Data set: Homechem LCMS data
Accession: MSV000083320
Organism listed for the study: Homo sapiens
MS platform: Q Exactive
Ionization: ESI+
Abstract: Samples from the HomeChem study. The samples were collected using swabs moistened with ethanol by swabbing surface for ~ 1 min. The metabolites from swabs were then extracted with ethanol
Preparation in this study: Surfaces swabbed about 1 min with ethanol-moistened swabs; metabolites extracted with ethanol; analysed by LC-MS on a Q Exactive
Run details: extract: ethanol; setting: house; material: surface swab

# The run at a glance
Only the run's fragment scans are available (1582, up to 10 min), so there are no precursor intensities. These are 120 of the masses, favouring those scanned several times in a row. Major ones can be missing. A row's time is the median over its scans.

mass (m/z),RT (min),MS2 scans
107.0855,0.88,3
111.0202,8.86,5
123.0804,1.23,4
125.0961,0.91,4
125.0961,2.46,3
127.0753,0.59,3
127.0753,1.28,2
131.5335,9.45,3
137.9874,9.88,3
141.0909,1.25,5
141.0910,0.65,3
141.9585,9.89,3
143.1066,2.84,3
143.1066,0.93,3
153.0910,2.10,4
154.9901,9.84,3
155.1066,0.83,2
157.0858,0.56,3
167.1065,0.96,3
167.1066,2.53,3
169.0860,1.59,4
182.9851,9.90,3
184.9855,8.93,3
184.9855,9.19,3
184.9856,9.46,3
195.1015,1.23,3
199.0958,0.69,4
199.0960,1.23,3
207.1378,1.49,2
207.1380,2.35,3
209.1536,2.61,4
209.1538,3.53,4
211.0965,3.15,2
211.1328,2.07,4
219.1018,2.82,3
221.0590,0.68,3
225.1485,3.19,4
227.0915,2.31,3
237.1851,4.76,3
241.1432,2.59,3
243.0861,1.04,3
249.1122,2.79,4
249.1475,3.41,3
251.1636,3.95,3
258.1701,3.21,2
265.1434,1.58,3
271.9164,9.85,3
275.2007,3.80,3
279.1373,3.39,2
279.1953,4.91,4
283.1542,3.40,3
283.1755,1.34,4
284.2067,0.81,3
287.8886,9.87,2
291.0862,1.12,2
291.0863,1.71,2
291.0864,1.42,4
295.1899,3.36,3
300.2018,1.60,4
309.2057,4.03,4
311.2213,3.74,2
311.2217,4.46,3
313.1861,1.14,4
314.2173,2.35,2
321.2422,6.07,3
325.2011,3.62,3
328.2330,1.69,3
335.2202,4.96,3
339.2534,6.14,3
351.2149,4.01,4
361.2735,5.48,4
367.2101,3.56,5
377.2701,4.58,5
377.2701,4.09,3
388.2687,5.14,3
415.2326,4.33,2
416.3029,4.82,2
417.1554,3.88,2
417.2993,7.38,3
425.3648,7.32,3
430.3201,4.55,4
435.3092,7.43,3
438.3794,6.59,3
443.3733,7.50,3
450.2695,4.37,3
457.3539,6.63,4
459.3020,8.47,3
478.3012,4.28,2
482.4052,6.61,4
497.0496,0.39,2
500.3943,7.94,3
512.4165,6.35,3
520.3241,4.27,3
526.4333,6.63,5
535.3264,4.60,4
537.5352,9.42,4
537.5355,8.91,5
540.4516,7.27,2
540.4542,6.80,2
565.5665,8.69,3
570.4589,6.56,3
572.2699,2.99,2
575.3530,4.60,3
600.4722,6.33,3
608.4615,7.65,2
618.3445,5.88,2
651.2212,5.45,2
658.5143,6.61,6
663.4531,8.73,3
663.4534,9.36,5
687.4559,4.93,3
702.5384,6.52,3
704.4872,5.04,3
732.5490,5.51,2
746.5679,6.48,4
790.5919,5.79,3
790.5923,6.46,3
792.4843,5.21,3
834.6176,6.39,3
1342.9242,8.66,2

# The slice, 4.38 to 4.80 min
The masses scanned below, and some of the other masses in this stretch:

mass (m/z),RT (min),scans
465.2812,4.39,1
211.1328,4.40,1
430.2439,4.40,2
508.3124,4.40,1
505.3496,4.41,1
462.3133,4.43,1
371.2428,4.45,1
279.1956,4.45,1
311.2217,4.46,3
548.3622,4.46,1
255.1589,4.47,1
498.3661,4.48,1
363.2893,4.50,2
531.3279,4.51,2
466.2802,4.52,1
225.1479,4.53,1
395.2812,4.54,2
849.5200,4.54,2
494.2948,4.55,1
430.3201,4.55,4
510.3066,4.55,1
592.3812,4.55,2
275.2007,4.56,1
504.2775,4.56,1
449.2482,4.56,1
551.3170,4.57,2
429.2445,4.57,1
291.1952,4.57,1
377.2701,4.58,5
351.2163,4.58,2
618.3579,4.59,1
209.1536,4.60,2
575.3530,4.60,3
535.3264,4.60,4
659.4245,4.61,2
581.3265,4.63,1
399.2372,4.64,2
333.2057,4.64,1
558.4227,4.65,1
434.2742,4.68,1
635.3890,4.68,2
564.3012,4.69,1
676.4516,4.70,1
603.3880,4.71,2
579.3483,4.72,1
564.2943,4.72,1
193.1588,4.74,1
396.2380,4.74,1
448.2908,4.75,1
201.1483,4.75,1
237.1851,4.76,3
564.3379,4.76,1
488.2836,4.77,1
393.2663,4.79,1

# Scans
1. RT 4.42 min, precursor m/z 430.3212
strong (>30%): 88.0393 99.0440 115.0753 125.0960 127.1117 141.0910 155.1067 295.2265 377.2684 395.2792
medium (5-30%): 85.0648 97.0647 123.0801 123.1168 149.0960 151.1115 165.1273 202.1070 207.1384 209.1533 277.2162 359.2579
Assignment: By mass alone: 165.1273 C11H17O+, 155.1067 C9H15O2+, 149.0960 C10H13O+, 141.0910 C8H13O2+, 127.1117 C8H15O+, 125.0960 C8H13O+, 123.1168 C9H15+, 115.0753 C6H11O2+, 99.0440 C5H7O2+, 97.0647 C6H9O+, 88.0393 C3H6NO2+, 85.0648 C5H9O+. Formula: undetermined. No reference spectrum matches.

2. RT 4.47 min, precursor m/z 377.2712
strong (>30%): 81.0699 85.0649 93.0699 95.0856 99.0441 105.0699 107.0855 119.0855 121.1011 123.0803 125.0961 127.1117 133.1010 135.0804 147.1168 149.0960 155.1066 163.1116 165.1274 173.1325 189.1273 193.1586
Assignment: Formula candidates: C20H41O4S+ 0.89. Top candidate: [M+H]+ of C20H40O4S. If C20H41O4S+: peaks explained: 193.1586 C13H21O+, 189.1273 C13H17O+, 173.1325 C13H17+, 165.1274 C11H17O+, 163.1116 C11H15O+, 155.1066 C9H15O2+, 149.0960 C10H13O+, 147.1168 C11H15+, 135.0804 C9H11O+, 133.1010 C10H13+, 127.1117 C8H15O+, 125.0961 C8H13O+, 123.0803 C8H11O+, 121.1011 C9H13+, 119.0855 C9H11+, 107.0855 C8H11+, 105.0699 C8H9+, 99.0441 C5H7O2+, 95.0856 C7H11+, 93.0699 C7H9+, 85.0649 C5H9O+, 81.0699 C6H9+. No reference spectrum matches.

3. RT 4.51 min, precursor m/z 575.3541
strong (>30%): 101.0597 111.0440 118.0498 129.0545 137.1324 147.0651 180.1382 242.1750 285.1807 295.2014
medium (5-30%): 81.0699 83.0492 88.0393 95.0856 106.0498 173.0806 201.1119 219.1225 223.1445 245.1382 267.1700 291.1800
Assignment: Likely formula C28H50N2O10 ([M+H]+, ion C28H51N2O10+). Estimated probability 0.81.
Fragment ions: 81.0699 C6H9+ | 83.0492 C5H7O+ | 88.0393 C3H6NO2+ | 95.0856 C7H11+ | 101.0597 C5H9O2+ | 106.0498 C3H8NO3+ | 111.0440 C6H7O2+ | 118.0498 C4H8NO3+ | 129.0545 C6H9O3+ | 137.1324 C10H17+ | 147.0651 C6H11O4+ | 173.0806 C8H13O4+ | 180.1382 C11H18NO+ | 201.1119 C10H17O4+ | 219.1225 C10H19O5+ | 223.1445 C12H19N2O2+ | 242.1750 C13H24NO3+ | 245.1382 C12H21O5+ | 267.1700 C14H23N2O3+ | 285.1807 C14H25N2O4+ | 291.1800 C14H27O6+ | 295.2014 C16H27N2O3+

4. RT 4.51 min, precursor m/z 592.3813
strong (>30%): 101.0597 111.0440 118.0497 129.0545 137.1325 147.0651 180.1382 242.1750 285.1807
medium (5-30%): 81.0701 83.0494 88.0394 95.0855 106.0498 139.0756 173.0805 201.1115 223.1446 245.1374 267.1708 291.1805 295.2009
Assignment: Comes out with scan 3, and together they fit one molecule, C28H50N2O10, as [M+H]+ there and [M+NH4]+ here. That would make the ion C28H54N3O10+.
Fragment ions: 81.0701 C6H9+ | 83.0494 C5H7O+ | 88.0394 C3H6NO2+ | 95.0855 C7H11+ | 101.0597 C5H9O2+ | 106.0498 C3H8NO3+ | 111.0440 C6H7O2+ | 118.0497 C4H8NO3+ | 129.0545 C6H9O3+ | 137.1325 C10H17+ | 139.0756 C8H11O2+ | 147.0651 C6H11O4+ | 173.0805 C8H13O4+ | 180.1382 C11H18NO+ | 201.1115 C10H17O4+ | 223.1446 C12H19N2O2+ | 242.1750 C13H24NO3+ | 245.1374 C12H21O5+ | 267.1708 C14H23N2O3+ | 285.1807 C14H25N2O4+ | 291.1805 C14H27O6+ | 295.2009 C16H27N2O3+

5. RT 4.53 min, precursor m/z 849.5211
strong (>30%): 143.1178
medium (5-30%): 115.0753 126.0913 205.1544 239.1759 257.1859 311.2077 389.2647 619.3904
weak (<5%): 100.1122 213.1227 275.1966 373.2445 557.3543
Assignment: By mass alone: 143.1178 C7H15N2O+, 126.0913 C7H12NO+, 115.0753 C6H11O2+. Formula: undetermined. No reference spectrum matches.

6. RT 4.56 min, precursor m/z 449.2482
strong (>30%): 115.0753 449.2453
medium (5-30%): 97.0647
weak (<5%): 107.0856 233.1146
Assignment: Formula candidates: C32H33O2+ 0.80. If C32H33O2+: assigned ions: 115.0753 C6H11O2+, 97.0647 C6H9O+. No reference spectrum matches.

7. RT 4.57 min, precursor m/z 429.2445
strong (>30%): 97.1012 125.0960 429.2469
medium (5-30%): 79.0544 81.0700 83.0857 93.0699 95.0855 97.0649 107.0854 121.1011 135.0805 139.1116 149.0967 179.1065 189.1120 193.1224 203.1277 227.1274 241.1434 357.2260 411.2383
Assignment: By mass alone: 149.0967 C10H13O+, 139.1116 C9H15O+, 135.0805 C9H11O+, 125.0960 C8H13O+, 121.1011 C9H13+, 107.0854 C8H11+, 97.1012 C7H13+, 97.0649 C6H9O+, 95.0855 C7H11+, 93.0699 C7H9+, 83.0857 C6H11+, 81.0700 C6H9+, 79.0544 C6H7+. Formula candidates: C17H37N2O10+ 0.28. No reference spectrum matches.

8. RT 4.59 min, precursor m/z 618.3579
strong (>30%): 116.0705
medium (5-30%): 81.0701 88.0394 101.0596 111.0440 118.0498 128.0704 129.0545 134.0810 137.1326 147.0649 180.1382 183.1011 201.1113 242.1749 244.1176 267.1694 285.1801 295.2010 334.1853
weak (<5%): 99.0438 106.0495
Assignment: By mass alone: 137.1326 C10H17+, 134.0810 C5H12NO3+, 118.0498 C4H8NO3+, 116.0705 C5H10NO2+, 111.0440 C6H7O2+, 101.0596 C5H9O2+, 88.0394 C3H6NO2+, 81.0701 C6H9+. Formula: undetermined. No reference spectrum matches.

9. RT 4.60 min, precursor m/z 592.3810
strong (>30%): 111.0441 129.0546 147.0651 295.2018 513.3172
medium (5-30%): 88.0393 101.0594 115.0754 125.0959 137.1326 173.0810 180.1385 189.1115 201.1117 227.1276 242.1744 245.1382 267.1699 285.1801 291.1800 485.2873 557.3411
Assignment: Appears at about the same time as scan 3, and together they fit one molecule, C28H50N2O10, as [M+H]+ there and [M+NH4]+ here. That would make the ion C28H54N3O10+.
Fragment ions: 88.0393 C3H6NO2+ | 101.0594 C5H9O2+ | 111.0441 C6H7O2+ | 115.0754 C6H11O2+ | 125.0959 C8H13O+ | 129.0546 C6H9O3+ | 137.1326 C10H17+ | 147.0651 C6H11O4+ | 173.0810 C8H13O4+ | 180.1385 C11H18NO+ | 189.1115 C9H17O4+ | 201.1117 C10H17O4+ | 227.1276 C12H19O4+ | 242.1744 C13H24NO3+ | 245.1382 C12H21O5+ | 267.1699 C14H23N2O3+ | 285.1801 C14H25N2O4+ | 291.1800 C14H27O6+ | 295.2018 C16H27N2O3+ | 513.3172 C26H45N2O8+ | 557.3411 C28H49N2O9+

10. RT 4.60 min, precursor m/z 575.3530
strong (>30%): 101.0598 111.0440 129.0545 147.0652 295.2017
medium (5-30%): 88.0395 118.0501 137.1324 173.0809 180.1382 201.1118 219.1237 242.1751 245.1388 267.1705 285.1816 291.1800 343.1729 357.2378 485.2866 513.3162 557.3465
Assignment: Best ion formula, uncertain: C28H51N2O10+. Estimated probability 0.59.
Fragment ions: 88.0395 C3H6NO2+ | 101.0598 C5H9O2+ | 111.0440 C6H7O2+ | 118.0501 C4H8NO3+ | 129.0545 C6H9O3+ | 137.1324 C10H17+ | 147.0652 C6H11O4+ | 173.0809 C8H13O4+ | 180.1382 C11H18NO+ | 201.1118 C10H17O4+ | 219.1237 C10H19O5+ | 242.1751 C13H24NO3+ | 245.1388 C12H21O5+ | 267.1705 C14H23N2O3+ | 285.1816 C14H25N2O4+ | 291.1800 C14H27O6+ | 295.2017 C16H27N2O3+ | 357.2378 C18H33N2O5+ | 485.2866 C24H41N2O8+ | 513.3162 C26H45N2O8+

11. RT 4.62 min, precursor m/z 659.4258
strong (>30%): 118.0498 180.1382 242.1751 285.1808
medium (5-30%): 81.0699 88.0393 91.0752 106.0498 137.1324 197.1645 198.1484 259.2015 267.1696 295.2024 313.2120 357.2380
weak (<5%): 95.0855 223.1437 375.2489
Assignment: Formula candidates: C37H59N2O8+ 0.53. Top candidate: [M+H]+ of C37H58N2O8. If C37H59N2O8+: peaks explained: 375.2489 C18H35N2O6+, 357.2380 C18H33N2O5+, 313.2120 C16H29N2O4+, 295.2024 C16H27N2O3+, 285.1808 C14H25N2O4+, 267.1696 C14H23N2O3+, 259.2015 C13H27N2O3+, 242.1751 C13H24NO3+, 223.1437 C12H19N2O2+, 198.1484 C11H20NO2+, 197.1645 C11H21N2O+, 180.1382 C11H18NO+, 137.1324 C10H17+, 118.0498 C4H8NO3+, 106.0498 C3H8NO3+, 95.0855 C7H11+, 91.0752 C4H11O2+, 88.0393 C3H6NO2+, 81.0699 C6H9+. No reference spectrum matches.

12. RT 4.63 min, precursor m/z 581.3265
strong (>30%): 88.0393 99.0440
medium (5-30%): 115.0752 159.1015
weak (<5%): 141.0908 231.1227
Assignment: Best ion formula, uncertain: C26H49N2O12+. Another ion of the same compound would help confirm this. Estimated probability 0.63.
Fragment ions: 88.0393 C3H6NO2+ | 99.0440 C5H7O2+ | 115.0752 C6H11O2+ | 159.1015 C8H15O3+ | 231.1227 C11H19O5+

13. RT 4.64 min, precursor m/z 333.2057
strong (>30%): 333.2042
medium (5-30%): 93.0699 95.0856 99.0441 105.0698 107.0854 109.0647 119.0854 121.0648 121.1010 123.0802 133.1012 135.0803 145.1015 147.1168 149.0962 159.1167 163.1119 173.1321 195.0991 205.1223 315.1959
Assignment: The ion is C20H29O4+. Estimated probability 0.99.
Fragment ions: 93.0699 C7H9+ | 95.0856 C7H11+ | 99.0441 C5H7O2+ | 105.0698 C8H9+ | 107.0854 C8H11+ | 109.0647 C7H9O+ | 119.0854 C9H11+ | 121.0648 C8H9O+ | 121.1010 C9H13+ | 123.0802 C8H11O+ | 133.1012 C10H13+ | 135.0803 C9H11O+ | 145.1015 C11H13+ | 147.1168 C11H15+ | 149.0962 C10H13O+ | 159.1167 C12H15+ | 163.1119 C11H15O+ | 173.1321 C13H17+ | 205.1223 C13H17O2+ | 315.1959 C20H27O3+ | 333.2042 C20H29O4+ (precursor)

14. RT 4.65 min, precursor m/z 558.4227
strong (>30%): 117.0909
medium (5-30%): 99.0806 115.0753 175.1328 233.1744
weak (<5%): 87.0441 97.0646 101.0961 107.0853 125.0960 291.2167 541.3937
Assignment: [M+NH4]+ of C27H56O10, probably PPG (9), CC(O)COC(C)COC(C)COC(C)COC(C)COC(C)COC(C)COC(C)COC(C)CO. Estimated probability 0.81.
Structure candidates for C27H56O10 [M+NH4]+, most likely first: PPG (9), CC(O)COC(C)COC(C)COC(C)COC(C)COC(C)COC(C)COC(C)COC(C)CO, p=0.81 | none of these, p=0.19
Fragment ions: 99.0806 C6H11O+ | 107.0853 C8H11+ | 115.0753 C6H11O2+ | 117.0909 C6H13O2+ | 125.0960 C8H13O+ | 175.1328 C9H19O3+ | 233.1744 C12H25O4+ | 541.3937 C27H57O10+

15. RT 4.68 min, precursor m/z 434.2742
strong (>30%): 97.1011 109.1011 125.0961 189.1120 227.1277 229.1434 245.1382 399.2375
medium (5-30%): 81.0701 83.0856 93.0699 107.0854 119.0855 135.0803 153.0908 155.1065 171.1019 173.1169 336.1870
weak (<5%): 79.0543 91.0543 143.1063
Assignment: Likely formula C21H36O8 ([M+NH4]+, ion C21H40NO8+). Estimated probability 0.98.
Fragment ions: 81.0701 C6H9+ | 83.0856 C6H11+ | 93.0699 C7H9+ | 97.1011 C7H13+ | 107.0854 C8H11+ | 109.1011 C8H13+ | 119.0855 C9H11+ | 125.0961 C8H13O+ | 135.0803 C9H11O+ | 153.0908 C9H13O2+ | 155.1065 C9H15O2+ | 171.1019 C9H15O3+ | 173.1169 C9H17O3+ | 189.1120 C9H17O4+ | 227.1277 C12H19O4+ | 229.1434 C12H21O4+ | 245.1382 C12H21O5+ | 399.2375 C21H35O7+

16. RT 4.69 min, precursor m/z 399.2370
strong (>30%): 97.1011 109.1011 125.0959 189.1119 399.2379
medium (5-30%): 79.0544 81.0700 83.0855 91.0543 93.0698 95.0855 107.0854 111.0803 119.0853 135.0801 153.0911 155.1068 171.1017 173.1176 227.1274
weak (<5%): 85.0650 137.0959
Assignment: Elutes with scan 15, and the two masses fit one molecule, C21H36O8, as [M+NH4]+ there and [M+H-H2O]+ here. That would make the ion C21H35O7+.
Fragment ions: 79.0544 C6H7+ | 81.0700 C6H9+ | 83.0855 C6H11+ | 91.0543 C7H7+ | 93.0698 C7H9+ | 95.0855 C7H11+ | 97.1011 C7H13+ | 107.0854 C8H11+ | 109.1011 C8H13+ | 111.0803 C7H11O+ | 119.0853 C9H11+ | 125.0959 C8H13O+ | 135.0801 C9H11O+ | 137.0959 C9H13O+ | 153.0911 C9H13O2+ | 155.1068 C9H15O2+ | 171.1017 C9H15O3+ | 173.1176 C9H17O3+ | 189.1119 C9H17O4+ | 227.1274 C12H19O4+ | 399.2379 C21H35O7+ (precursor)

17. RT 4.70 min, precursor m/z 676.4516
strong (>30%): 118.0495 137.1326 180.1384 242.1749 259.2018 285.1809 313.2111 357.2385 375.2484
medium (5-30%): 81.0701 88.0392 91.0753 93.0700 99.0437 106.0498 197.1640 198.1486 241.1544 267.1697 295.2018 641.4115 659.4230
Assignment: Best ion formula, uncertain: C31H66NO14+. This scan alone may not settle the call. Estimated probability 0.50.
Fragment ions: 81.0701 C6H9+ | 91.0753 C4H11O2+ | 93.0700 C7H9+ | 99.0437 C5H7O2+ | 137.1326 C10H17+ | 180.1384 C11H18NO+ | 198.1486 C11H20NO2+ | 242.1749 C13H24NO3+ | 641.4115 C31H61O13+ | 659.4230 C31H63O14+

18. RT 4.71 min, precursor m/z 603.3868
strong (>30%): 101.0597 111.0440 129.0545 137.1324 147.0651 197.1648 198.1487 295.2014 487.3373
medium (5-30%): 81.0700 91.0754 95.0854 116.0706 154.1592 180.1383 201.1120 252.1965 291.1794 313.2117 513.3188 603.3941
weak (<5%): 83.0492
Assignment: Best ion formula, uncertain: C33H56NaO8+. The call may need more than this one scan. Estimated probability 0.52.
Fragment ions: 81.0700 C6H9+ | 83.0492 C5H7O+ | 91.0754 C4H11O2+ | 95.0854 C7H11+ | 101.0597 C5H9O2+ | 111.0440 C6H7O2+ | 129.0545 C6H9O3+ | 137.1324 C10H17+ | 147.0651 C6H11O4+ | 201.1120 C10H17O4+ | 291.1794 C14H27O6+ | 487.3373 C28H48NaO5+

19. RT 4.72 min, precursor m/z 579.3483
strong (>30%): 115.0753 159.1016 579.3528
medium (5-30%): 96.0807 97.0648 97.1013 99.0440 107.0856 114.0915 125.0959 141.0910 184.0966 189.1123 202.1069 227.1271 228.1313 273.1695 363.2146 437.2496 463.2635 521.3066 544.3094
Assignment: By mass alone: 159.1016 C8H15O3+, 141.0910 C8H13O2+, 115.0753 C6H11O2+, 114.0915 C6H12NO+, 107.0856 C8H11+, 99.0440 C5H7O2+, 97.1013 C7H13+, 97.0648 C6H9O+, 96.0807 C6H10N+. Formula: undetermined. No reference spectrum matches.

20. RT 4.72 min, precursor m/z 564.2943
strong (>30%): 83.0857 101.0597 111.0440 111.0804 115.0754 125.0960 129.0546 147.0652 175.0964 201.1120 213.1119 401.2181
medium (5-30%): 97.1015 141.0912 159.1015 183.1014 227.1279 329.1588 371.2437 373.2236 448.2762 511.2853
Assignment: By mass alone: 159.1015 C8H15O3+, 141.0912 C8H13O2+, 129.0546 C6H9O3+, 125.0960 C8H13O+, 115.0754 C6H11O2+, 111.0804 C7H11O+, 111.0440 C6H7O2+, 101.0597 C5H9O2+, 97.1015 C7H13+, 83.0857 C6H11+. Formula candidates: C33H42NO7+ 0.37. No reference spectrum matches.

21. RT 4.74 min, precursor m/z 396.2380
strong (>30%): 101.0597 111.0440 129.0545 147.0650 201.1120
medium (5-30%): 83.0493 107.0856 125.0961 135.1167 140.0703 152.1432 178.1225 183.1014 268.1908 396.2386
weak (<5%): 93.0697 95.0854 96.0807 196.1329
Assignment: Formula candidates: C21H34NO6+ 0.87. If C21H34NO6+: fragments: 268.1908 C15H26NO3+, 201.1120 C10H17O4+, 196.1329 C11H18NO2+, 183.1014 C10H15O3+, 178.1225 C11H16NO+, 152.1432 C10H18N+, 147.0650 C6H11O4+, 135.1167 C10H15+, 129.0545 C6H9O3+, 125.0961 C8H13O+, 111.0440 C6H7O2+, 107.0856 C8H11+, 101.0597 C5H9O2+, 83.0493 C5H7O+. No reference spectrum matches.

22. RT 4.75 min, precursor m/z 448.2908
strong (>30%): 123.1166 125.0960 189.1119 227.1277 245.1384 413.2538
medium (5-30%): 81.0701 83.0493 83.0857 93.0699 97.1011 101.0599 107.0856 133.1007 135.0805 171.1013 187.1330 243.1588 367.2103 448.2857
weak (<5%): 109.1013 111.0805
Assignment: Best ion formula, uncertain: C22H42NO8+.
Fragment ions: 81.0701 C6H9+ | 83.0493 C5H7O+ | 83.0857 C6H11+ | 93.0699 C7H9+ | 97.1011 C7H13+ | 101.0599 C5H9O2+ | 107.0856 C8H11+ | 109.1013 C8H13+ | 111.0805 C7H11O+ | 123.1166 C9H15+ | 125.0960 C8H13O+ | 133.1007 C10H13+ | 135.0805 C9H11O+ | 171.1013 C9H15O3+ | 187.1330 C10H19O3+ | 189.1119 C9H17O4+ | 227.1277 C12H19O4+ | 243.1588 C13H23O4+ | 245.1384 C12H21O5+ | 367.2103 C20H31O6+ | 413.2538 C22H37O7+ | 448.2857 C22H42NO8+ (precursor)

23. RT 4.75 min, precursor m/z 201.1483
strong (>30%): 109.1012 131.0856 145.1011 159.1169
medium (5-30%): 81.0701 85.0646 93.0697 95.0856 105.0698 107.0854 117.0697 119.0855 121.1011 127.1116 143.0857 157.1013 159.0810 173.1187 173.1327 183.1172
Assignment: The ion is C11H21O3+. This scan alone may not settle the call.

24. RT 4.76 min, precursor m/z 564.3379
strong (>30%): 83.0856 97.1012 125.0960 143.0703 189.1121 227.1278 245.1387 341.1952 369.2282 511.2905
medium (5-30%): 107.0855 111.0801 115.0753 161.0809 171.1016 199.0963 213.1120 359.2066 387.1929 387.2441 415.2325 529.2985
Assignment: Best ion formula, uncertain: C27H50NO11+.
Fragment ions: 83.0856 C6H11+ | 97.1012 C7H13+ | 107.0855 C8H11+ | 111.0801 C7H11O+ | 115.0753 C6H11O2+ | 125.0960 C8H13O+ | 143.0703 C7H11O3+ | 161.0809 C7H13O4+ | 171.1016 C9H15O3+ | 189.1121 C9H17O4+ | 199.0963 C10H15O4+ | 213.1120 C11H17O4+ | 227.1278 C12H19O4+ | 245.1387 C12H21O5+ | 341.1952 C18H29O6+ | 359.2066 C18H31O7+ | 369.2282 C20H33O6+ | 415.2325 C21H35O8+ | 511.2905 C27H43O9+ | 529.2985 C27H45O10+

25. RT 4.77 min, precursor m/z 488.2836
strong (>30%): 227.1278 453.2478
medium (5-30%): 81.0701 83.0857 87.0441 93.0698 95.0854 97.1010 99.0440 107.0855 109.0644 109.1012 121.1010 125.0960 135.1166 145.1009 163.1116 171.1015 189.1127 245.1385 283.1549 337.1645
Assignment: Precursor loses H2O + NH3 to 453.2478. Formula candidates: C24H42NO9+ 0.56. Top candidate: [M+NH4]+ of C24H38O9. If C24H42NO9+: assigned product ions: 453.2478 C24H37O8+, 283.1549 C15H23O5+, 245.1385 C12H21O5+, 227.1278 C12H19O4+, 189.1127 C9H17O4+, 171.1015 C9H15O3+, 163.1116 C11H15O+, 145.1009 C11H13+, 135.1166 C10H15+, 125.0960 C8H13O+, 121.1010 C9H13+, 109.1012 C8H13+, 109.0644 C7H9O+, 107.0855 C8H11+, 99.0440 C5H7O2+, 97.1010 C7H13+, 95.0854 C7H11+, 93.0698 C7H9+, 87.0441 C4H7O2+, 83.0857 C6H11+, 81.0701 C6H9+. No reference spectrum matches.

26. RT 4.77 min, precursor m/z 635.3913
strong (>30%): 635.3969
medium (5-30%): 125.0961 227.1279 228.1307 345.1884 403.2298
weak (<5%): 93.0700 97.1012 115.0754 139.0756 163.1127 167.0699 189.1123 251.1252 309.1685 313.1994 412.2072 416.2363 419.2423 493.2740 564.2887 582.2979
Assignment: By mass alone: 125.0961 C8H13O+, 115.0754 C6H11O2+, 97.1012 C7H13+, 93.0700 C7H9+. Formula: undetermined. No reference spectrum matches.

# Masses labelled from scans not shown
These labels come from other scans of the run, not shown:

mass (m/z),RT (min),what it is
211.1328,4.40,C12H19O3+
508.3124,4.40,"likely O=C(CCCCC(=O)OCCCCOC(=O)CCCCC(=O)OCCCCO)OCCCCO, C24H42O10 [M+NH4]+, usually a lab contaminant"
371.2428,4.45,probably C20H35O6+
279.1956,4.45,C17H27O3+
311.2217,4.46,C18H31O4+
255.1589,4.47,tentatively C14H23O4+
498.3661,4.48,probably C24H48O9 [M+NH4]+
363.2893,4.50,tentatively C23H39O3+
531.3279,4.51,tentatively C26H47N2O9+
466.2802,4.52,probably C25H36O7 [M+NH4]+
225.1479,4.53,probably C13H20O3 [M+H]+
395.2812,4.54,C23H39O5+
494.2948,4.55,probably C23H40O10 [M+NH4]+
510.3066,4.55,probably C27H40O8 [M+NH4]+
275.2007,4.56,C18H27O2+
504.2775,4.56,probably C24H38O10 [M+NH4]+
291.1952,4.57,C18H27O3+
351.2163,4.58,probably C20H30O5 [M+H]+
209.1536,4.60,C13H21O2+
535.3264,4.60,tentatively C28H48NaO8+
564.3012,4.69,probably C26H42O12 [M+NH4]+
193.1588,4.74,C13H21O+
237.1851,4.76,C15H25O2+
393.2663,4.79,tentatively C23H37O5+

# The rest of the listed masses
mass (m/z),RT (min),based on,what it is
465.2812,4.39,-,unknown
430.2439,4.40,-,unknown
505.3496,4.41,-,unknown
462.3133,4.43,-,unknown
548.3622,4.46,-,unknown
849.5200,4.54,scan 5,unknown
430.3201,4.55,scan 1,unknown
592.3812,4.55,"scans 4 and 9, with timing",probably [M+NH4]+ of the molecule that gives 575.3530 (C28H50N2O10)
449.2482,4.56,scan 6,unknown
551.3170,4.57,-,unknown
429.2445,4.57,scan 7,unknown
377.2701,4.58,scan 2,unknown
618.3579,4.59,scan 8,unknown
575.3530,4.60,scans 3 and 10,probably C28H50N2O10 [M+H]+
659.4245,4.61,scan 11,unknown
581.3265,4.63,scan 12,tentatively C26H49N2O12+
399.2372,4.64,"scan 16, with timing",probably [M+H-H2O]+ of the molecule that gives 434.2742 (C21H36O8)
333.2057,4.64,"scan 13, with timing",probably [M+H-H2O]+ of the molecule that gives 351.2163 (C20H30O5)
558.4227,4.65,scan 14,"likely PPG (9), C27H56O10 [M+NH4]+, usually a lab contaminant"
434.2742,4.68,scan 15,probably C21H36O8 [M+NH4]+
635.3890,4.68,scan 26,unknown
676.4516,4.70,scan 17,tentatively C31H66NO14+
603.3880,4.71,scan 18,tentatively C33H56NaO8+
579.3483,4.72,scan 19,unknown
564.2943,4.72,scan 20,unknown
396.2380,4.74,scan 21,unknown
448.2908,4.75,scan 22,tentatively C22H42NO8+
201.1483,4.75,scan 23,probably C11H21O3+
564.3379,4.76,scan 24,tentatively C27H50NO11+
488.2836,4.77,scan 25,unknown

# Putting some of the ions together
- At 4.58 min, 2 masses probably come from one molecule, C20H30O5: 351.2163 [M+H]+ and 333.2057 [M+H-H2O]+.
- At 4.60 min, 2 masses probably come from one molecule, C28H50N2O10: 575.3530 [M+H]+ and 592.3812 [M+NH4]+.
- At 4.68 min, 2 masses probably come from one molecule, C21H36O8: 434.2742 [M+NH4]+ and 399.2372 [M+H-H2O]+.